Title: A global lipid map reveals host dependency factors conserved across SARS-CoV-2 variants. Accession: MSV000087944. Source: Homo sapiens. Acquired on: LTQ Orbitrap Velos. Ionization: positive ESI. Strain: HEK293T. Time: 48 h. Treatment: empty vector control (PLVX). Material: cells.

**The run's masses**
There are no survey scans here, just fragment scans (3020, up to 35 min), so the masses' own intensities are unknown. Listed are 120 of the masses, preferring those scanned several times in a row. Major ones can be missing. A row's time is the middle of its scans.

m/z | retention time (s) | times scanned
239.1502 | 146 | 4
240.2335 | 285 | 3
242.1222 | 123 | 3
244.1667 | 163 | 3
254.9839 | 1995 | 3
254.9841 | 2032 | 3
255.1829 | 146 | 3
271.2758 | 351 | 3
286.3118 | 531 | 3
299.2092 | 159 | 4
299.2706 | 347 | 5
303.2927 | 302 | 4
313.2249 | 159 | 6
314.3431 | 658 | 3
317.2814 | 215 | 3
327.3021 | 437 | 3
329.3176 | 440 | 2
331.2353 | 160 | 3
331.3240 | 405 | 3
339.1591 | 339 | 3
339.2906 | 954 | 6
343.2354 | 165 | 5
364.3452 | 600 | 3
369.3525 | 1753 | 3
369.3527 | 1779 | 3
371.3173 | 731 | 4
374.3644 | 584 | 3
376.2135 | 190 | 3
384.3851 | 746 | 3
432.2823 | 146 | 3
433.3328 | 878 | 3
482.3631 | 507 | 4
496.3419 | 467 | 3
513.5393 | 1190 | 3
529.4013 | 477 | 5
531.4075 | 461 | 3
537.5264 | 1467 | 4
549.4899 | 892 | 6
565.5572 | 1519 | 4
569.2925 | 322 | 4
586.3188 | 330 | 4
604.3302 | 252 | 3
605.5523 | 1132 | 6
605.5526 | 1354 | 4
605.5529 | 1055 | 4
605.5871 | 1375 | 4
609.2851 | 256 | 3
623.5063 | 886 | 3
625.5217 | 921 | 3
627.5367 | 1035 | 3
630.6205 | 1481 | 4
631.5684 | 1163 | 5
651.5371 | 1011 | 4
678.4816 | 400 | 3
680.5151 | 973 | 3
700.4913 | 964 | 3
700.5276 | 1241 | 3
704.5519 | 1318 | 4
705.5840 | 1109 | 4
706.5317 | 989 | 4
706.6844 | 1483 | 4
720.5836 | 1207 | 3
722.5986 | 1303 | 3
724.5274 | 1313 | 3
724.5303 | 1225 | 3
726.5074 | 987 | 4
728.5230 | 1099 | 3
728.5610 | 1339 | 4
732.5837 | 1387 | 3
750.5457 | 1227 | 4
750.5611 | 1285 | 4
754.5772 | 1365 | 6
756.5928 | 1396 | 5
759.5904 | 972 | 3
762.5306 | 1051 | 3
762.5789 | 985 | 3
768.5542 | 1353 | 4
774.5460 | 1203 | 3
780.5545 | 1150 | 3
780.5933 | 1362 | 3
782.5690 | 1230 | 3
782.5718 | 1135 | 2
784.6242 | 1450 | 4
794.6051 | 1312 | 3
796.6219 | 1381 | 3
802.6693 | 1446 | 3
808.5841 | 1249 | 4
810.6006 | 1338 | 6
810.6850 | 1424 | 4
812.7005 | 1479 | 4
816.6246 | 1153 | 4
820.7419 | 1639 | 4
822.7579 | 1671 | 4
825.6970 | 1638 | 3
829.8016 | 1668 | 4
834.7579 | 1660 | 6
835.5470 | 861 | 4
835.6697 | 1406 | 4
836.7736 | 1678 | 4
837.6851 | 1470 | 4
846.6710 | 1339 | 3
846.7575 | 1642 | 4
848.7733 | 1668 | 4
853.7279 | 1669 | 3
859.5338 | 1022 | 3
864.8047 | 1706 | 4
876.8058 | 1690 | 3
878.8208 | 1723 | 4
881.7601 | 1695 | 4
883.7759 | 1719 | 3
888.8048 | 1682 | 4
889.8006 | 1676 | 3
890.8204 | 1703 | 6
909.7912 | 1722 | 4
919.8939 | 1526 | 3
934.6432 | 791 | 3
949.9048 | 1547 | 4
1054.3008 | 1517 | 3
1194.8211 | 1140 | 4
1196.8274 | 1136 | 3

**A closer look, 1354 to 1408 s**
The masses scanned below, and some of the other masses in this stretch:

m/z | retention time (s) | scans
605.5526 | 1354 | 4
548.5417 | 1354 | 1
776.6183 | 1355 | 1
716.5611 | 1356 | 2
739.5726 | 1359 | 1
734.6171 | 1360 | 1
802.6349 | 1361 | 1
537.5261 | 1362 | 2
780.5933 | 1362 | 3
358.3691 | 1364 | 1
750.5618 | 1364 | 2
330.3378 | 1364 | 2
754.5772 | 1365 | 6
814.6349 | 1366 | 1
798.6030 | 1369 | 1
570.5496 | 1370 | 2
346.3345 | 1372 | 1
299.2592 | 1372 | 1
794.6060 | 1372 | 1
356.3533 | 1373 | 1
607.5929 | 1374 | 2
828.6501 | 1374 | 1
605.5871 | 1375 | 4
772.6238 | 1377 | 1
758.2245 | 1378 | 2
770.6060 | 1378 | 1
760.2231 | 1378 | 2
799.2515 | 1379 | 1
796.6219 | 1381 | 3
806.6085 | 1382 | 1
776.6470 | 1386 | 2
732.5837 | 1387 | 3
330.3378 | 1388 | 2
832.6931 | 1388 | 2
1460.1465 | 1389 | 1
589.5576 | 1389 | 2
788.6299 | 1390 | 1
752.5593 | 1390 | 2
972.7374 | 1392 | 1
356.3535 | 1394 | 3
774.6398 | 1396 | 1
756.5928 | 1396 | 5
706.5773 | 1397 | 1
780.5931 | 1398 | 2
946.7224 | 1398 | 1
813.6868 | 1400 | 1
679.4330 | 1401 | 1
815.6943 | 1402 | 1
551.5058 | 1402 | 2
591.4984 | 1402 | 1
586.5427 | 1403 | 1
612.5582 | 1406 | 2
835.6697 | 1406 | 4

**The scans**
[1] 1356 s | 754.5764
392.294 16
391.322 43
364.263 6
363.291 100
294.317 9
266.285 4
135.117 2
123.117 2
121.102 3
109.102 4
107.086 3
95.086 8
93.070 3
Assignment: Composition C43H81NO7P+; not identified further.
Peaks:
- 392.294 C20H43NO4P+
- 391.322 C25H43O3+
- 364.263 C18H39NO4P+
- 363.291 C23H39O3+
- 294.317 C20H40N+
- 266.285 C18H36N+
- 109.102 C8H13+
- 95.086 C7H11+

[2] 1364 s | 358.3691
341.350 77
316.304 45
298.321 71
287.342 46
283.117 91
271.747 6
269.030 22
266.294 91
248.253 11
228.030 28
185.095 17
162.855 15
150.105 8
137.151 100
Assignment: Tentative composition C22H48NO2+.

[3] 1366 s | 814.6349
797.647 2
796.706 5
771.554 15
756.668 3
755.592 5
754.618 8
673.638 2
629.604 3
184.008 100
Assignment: Tentative composition C46H89NO8P+. This scan alone may not settle the call.

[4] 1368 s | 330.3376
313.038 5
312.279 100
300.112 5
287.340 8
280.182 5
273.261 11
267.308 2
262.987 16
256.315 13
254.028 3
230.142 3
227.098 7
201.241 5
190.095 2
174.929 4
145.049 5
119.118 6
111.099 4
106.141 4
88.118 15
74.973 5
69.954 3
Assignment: Tentative composition C20H44NO2+. Much of the strong signal is not assigned to this ion.

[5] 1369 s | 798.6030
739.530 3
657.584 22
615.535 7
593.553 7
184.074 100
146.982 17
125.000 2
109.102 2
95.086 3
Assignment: Composition C45H85NO8P+; not identified further.
Peaks:
- 657.584 C43H77O4+
- 615.535 C40H71O4+
- 593.553 C38H73O4+
- 184.074 C5H15NO4P+

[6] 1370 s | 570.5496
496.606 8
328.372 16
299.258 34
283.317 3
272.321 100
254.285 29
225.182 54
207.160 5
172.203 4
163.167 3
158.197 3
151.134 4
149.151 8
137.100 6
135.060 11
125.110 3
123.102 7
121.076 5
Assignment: Tentative composition C35H72NO4+. This scan alone may not settle the call. Much of the strong signal is not assigned to this ion.

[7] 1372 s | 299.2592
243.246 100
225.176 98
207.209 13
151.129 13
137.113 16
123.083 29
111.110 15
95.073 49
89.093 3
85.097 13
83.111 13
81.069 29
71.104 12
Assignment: Composition C18H35O3+; not identified further. This scan alone may not settle the call. Much of the strong signal is not assigned to this ion.

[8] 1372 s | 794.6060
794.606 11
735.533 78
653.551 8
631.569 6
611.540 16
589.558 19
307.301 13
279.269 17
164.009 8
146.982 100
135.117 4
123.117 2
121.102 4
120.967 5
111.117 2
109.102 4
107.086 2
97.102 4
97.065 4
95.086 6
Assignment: A weak lead: PC O-36:2, C44H86NO7P, [M+Na]+.
Peaks:
- 794.606 C44H86NNaO7P+ (precursor)
- 735.533 C41H77NaO7P+ (loss of C3H9N)
- 307.301 C21H39O+
- 279.269 C19H35O+
- 164.009 C2H8NNaO4P+
- 146.982 C2H5NaO4P+
- 121.102 C9H13+
- 109.102 C8H13+
- 95.086 C7H11+

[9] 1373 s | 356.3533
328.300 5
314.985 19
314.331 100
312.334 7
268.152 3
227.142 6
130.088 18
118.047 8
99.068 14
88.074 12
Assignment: Ion C22H46NO2+, likely [M+H]+ of C22H45NO2; structure open. Much of the strong signal is not assigned to this ion.

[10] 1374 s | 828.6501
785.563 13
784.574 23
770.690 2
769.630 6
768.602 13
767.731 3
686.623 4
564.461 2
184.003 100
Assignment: Tentative composition C47H91NO8P+.
Peaks:
- 768.602 C45H85O7P+•

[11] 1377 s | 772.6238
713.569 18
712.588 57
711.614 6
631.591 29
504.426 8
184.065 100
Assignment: Tentative composition C44H87NO7P+. This scan alone may not settle the call.

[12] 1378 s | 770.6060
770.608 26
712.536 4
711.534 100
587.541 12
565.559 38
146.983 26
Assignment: Ion C42H86NNaO7P+, likely [M+Na]+ of C42H86NO7P; structure open.
Peaks:
- 770.608 C42H86NNaO7P+ (precursor)
- 711.534 C39H77NaO7P+ (loss of C3H9N)
- 565.559 C37H73O3+
- 146.983 C2H5NaO4P+

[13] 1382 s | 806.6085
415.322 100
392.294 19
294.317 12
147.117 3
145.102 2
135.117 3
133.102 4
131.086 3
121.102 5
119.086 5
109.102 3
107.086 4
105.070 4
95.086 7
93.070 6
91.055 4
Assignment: Composition C47H85NO7P+; not identified further.
Peaks:
- 415.322 C27H43O3+
- 392.294 C20H43NO4P+
- 294.317 C20H40N+
- 121.102 C9H13+
- 119.086 C9H11+
- 107.086 C8H11+
- 95.086 C7H11+
- 93.070 C7H9+

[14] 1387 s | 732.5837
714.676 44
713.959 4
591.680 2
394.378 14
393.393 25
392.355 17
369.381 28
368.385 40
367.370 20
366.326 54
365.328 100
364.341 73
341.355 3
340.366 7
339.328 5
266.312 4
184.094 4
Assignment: Tentative composition C41H81NO7P+. What was isolated is the M+2 isotope of that ion.

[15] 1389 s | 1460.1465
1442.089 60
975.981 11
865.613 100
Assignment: Tentative composition C82H161N2O14P2+. This ion alone may not settle the call.

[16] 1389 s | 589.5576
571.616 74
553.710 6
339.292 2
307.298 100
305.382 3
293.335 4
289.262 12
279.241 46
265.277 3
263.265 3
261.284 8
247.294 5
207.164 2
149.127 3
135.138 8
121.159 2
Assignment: Tentative composition C39H73O3+. This scan alone may not settle the call. Much of the strong signal is not assigned to this ion.

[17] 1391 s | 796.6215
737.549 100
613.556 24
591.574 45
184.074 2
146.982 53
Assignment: Tentative composition C44H88NNaO7P+.
Peaks:
- 737.549 C41H79NaO7P+ (loss of C3H9N)
- 591.574 C39H75O3+
- 146.982 C2H5NaO4P+

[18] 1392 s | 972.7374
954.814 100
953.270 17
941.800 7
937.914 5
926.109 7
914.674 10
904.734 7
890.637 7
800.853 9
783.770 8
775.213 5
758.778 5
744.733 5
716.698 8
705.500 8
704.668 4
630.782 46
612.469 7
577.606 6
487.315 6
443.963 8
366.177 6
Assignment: Tentative composition C54H102NO13+. This scan alone may not settle the call.

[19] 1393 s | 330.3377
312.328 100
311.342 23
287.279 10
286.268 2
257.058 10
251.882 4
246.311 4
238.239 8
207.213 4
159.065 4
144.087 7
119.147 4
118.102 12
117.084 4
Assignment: Composition C20H44NO2+; not identified further.
Peaks:
- 312.328 C20H42NO+ (loss of H2O)

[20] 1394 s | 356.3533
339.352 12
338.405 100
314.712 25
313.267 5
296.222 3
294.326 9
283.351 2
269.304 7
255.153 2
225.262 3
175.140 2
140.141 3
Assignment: Composition C22H46NO2+; not identified further. Much of the strong signal is not assigned to this ion.

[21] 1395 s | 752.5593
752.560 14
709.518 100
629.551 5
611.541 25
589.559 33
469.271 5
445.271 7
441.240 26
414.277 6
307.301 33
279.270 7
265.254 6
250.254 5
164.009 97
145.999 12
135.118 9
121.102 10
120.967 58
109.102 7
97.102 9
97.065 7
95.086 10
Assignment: Ion C41H80NNaO7P+, likely [M+Na]+ of C41H80NO7P; structure open. This scan alone may not settle the call.
Peaks:
- 752.560 C41H80NNaO7P+ (precursor)
- 709.518 C39H75NaO7P+ (loss of C2H5N)
- 629.551 C39H74NaO4+
- 611.541 C39H72NaO3+
- 589.559 C39H73O3+
- 469.271 C23H43NaO6P+
- 441.240 C21H39NaO6P+
- 307.301 C21H39O+
- 279.270 C19H35O+
- 265.254 C18H33O+
- 250.254 C17H32N+
- 164.009 C2H8NNaO4P+
- 145.999 C2H6NNaO3P+
- 135.118 C10H15+
- 121.102 C9H13+
- 109.102 C8H13+
- 97.102 C7H13+
- 97.065 C6H9O+
- 95.086 C7H11+

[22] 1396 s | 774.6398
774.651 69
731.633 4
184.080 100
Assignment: Tentative composition C44H89NO7P+. This scan alone may not settle the call.

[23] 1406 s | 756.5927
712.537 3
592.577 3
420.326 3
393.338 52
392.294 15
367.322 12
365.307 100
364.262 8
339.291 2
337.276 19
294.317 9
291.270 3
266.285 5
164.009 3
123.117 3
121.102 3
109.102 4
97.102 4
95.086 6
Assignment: Composition C43H83NO7P+; not identified further.
Peaks:
- 393.338 C25H45O3+
- 392.294 C20H43NO4P+
- 367.322 C23H43O3+
- 365.307 C23H41O3+
- 364.262 C18H39NO4P+
- 337.276 C21H37O3+
- 294.317 C20H40N+
- 266.285 C18H36N+
- 109.102 C8H13+
- 97.102 C7H13+
- 95.086 C7H11+

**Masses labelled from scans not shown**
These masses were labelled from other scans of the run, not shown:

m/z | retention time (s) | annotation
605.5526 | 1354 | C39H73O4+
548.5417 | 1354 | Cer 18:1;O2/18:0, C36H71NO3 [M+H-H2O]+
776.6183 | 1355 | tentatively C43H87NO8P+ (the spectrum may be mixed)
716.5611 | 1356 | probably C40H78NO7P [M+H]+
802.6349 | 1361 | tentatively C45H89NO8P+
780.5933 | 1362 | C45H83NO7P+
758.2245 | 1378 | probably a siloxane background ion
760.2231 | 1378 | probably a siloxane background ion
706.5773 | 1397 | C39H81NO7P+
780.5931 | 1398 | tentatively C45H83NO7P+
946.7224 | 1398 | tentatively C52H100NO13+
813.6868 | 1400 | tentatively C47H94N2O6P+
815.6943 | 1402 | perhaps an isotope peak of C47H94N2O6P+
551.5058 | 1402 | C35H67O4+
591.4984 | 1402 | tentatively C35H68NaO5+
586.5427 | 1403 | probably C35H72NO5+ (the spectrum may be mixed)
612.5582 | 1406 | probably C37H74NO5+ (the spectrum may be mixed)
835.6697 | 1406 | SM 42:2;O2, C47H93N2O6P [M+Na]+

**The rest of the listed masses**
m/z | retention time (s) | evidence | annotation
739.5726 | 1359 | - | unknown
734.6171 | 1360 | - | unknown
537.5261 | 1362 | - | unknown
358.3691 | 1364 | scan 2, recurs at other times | tentatively C22H48NO2+ (perhaps background, or a peak's tail)
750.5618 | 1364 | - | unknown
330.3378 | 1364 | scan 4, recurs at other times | tentatively C20H44NO2+ (the spectrum may be mixed) (perhaps background, or a peak's tail)
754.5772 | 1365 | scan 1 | C43H81NO7P+
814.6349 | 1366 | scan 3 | tentatively C46H89NO8P+
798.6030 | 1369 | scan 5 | C45H85NO8P+
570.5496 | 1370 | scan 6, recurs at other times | tentatively C35H72NO4+ (the spectrum may be mixed) (perhaps background, or a peak's tail)
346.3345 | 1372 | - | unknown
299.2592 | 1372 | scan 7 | probably C18H35O3+ (the spectrum may be mixed)
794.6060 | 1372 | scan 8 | tentatively PC O-36:2, C44H86NO7P [M+Na]+
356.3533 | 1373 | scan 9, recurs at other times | probably C22H45NO2 [M+H]+ (the spectrum may be mixed) (perhaps background, or a peak's tail)
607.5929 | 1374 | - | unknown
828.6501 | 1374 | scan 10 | tentatively C47H91NO8P+
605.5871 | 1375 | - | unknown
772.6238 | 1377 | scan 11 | tentatively C44H87NO7P+
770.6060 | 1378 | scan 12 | probably C42H86NO7P [M+Na]+
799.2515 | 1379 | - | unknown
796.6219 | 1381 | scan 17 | tentatively C44H88NNaO7P+
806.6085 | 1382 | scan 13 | C47H85NO7P+
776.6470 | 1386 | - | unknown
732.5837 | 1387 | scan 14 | perhaps an isotope peak of C41H81NO7P+
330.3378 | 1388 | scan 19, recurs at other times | C20H44NO2+ (perhaps background, or a peak's tail)
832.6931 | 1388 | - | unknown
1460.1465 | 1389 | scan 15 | tentatively C82H161N2O14P2+
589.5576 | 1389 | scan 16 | tentatively C39H73O3+ (the spectrum may be mixed)
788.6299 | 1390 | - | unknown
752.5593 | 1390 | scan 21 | probably C41H80NO7P [M+Na]+
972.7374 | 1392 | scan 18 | tentatively C54H102NO13+
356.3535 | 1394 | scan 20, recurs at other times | probably C22H46NO2+ (the spectrum may be mixed) (perhaps background, or a peak's tail)
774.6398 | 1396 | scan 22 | tentatively C44H89NO7P+
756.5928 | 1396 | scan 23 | C43H83NO7P+
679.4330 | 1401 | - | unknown